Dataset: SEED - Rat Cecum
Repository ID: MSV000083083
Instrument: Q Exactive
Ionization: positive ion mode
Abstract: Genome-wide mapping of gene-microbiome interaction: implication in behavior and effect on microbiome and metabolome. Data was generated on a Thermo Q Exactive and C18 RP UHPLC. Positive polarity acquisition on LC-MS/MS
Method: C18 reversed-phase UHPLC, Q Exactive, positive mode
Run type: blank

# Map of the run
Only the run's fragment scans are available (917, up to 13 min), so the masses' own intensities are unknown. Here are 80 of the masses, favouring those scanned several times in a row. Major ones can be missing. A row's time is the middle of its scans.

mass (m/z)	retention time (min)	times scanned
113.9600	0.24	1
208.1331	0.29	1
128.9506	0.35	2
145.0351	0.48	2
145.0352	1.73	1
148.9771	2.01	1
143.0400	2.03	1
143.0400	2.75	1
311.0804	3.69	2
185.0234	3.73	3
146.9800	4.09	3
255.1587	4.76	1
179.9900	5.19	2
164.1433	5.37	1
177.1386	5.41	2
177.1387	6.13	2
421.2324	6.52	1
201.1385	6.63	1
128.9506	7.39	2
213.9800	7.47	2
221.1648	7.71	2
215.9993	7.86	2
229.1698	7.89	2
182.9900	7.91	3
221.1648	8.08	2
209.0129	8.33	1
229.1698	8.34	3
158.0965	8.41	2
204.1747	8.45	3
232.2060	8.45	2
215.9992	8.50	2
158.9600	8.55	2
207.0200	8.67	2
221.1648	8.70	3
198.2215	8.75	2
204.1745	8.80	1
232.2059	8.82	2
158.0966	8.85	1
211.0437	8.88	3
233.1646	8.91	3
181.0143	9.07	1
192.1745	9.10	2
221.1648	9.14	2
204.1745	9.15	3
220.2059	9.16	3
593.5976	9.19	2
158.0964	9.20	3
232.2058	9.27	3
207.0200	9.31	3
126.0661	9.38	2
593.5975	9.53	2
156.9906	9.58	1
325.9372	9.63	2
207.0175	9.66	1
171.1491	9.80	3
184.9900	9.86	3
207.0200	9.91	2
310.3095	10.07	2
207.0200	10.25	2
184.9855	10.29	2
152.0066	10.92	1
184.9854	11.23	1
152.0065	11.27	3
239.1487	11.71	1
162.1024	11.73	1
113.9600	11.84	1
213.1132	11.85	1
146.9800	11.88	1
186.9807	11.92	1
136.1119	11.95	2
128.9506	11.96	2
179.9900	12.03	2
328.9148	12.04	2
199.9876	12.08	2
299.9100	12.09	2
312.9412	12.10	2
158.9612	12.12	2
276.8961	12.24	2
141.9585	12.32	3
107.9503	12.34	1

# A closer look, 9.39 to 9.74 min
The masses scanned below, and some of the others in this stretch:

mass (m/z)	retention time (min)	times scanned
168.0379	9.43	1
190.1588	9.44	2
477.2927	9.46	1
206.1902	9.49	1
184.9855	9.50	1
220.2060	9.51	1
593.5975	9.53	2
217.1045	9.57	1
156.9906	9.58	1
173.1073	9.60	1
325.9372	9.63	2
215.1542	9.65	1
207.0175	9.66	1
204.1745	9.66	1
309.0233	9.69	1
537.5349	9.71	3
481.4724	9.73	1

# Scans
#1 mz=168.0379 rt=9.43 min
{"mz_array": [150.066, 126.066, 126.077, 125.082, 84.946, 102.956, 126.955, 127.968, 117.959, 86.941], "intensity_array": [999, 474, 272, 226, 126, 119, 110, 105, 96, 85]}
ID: Reads as inorganic or metal-containing ion. This scan alone may not settle the call.

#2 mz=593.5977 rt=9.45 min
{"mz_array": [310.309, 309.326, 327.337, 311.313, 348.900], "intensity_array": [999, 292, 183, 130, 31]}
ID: Likely CCCCCCCCCCCCCCCCCC(=O)NCCNC(=O)CCCCCCCCCCCCCCCCC or a close isomer (C38H76N2O2, [M+H]+). Likely class: Fatty Acyls.
Annotated peaks: m/z 309.326 C20H41N2+; m/z 310.309 C20H40NO+; m/z 327.337 C20H43N2O+

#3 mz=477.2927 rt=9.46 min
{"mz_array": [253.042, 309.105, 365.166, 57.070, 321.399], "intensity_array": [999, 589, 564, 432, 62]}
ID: Best ion formula, uncertain: C28H43FO3P+.
Annotated peaks: m/z 57.070 C4H9+; m/z 309.105 C16H19FO3P+; m/z 365.166 C20H27FO3P+
Possible structures for C28H42FO3P [M+H]+ (probability): CC(C)(C)c1ccc(OP(=O)(F)Oc2ccc(C(C)(C)C)cc2C(C)(C)C)c(C(C)(C)C)c1 0.49; other 0.51

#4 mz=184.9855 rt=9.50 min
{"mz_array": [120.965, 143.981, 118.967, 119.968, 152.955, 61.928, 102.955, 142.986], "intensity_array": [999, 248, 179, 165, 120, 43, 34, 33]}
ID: Reads as inorganic or metal-containing ion.

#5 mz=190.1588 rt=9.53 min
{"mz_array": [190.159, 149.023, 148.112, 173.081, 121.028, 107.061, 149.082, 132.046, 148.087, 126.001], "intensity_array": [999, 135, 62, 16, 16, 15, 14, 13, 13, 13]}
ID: Ion formula C13H20N+; adduct and structure open. This scan alone may not settle the call.

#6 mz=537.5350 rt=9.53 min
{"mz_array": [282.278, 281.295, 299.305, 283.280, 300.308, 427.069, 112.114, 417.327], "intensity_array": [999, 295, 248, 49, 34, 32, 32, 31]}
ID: Tentatively N-[2-(hexadecanoylamino)ethyl]hexadecanamide, CCCCCCCCCCCCCCCC(=O)NCCNC(=O)CCCCCCCCCCCCCCC or a related isomer (C34H68N2O2, [M+H]+). Likely class: Fatty Acyls.
Annotated peaks: m/z 281.295 C18H37N2+; m/z 282.278 C18H36NO+; m/z 299.305 C18H39N2O+

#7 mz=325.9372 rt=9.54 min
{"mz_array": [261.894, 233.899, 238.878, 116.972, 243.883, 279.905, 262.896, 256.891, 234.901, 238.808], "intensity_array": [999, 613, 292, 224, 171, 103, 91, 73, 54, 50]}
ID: Reads as inorganic or metal-containing ion.

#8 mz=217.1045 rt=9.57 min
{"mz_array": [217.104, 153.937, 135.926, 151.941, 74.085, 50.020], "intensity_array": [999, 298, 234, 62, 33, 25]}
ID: Reads as inorganic or metal-containing ion. This scan alone may not settle the call.

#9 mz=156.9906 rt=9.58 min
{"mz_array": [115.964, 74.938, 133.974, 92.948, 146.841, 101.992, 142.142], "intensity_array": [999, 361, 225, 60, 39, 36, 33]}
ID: Reads as inorganic or metal-containing ion.

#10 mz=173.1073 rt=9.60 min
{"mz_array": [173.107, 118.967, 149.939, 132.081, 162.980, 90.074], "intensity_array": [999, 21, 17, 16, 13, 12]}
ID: Best ion formula, uncertain: C11H13N2+. This scan alone may not settle the call.

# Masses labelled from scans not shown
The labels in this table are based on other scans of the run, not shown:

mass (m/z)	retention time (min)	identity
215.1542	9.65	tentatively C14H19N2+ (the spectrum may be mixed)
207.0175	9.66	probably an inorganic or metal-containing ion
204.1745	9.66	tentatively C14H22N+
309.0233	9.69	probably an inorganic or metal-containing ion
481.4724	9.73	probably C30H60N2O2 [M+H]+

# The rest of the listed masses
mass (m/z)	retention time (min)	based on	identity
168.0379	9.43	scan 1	probably an inorganic or metal-containing ion
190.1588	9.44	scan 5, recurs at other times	probably C13H20N+ (perhaps background, or a peak's tail)
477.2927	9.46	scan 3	tentatively C28H43FO3P+
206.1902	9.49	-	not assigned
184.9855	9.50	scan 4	probably an inorganic or metal-containing ion
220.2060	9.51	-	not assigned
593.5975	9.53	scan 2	likely CCCCCCCCCCCCCCCCCC(=O)NCCNC(=O)CCCCCCCCCCCCCCCCC or an isomer, C38H76N2O2 [M+H]+, usually a lab contaminant
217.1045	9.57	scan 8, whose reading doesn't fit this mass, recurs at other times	not assigned (perhaps background, or a peak's tail)
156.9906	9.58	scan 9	probably an inorganic or metal-containing ion
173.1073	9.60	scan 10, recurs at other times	tentatively C11H13N2+ (perhaps background, or a peak's tail)
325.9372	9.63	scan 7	probably an inorganic or metal-containing ion
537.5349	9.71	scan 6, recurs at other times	tentatively N-[2-(hexadecanoylamino)ethyl]hexadecanamide or an isomer, C34H68N2O2 [M+H]+, usually a lab contaminant (perhaps background, or a peak's tail)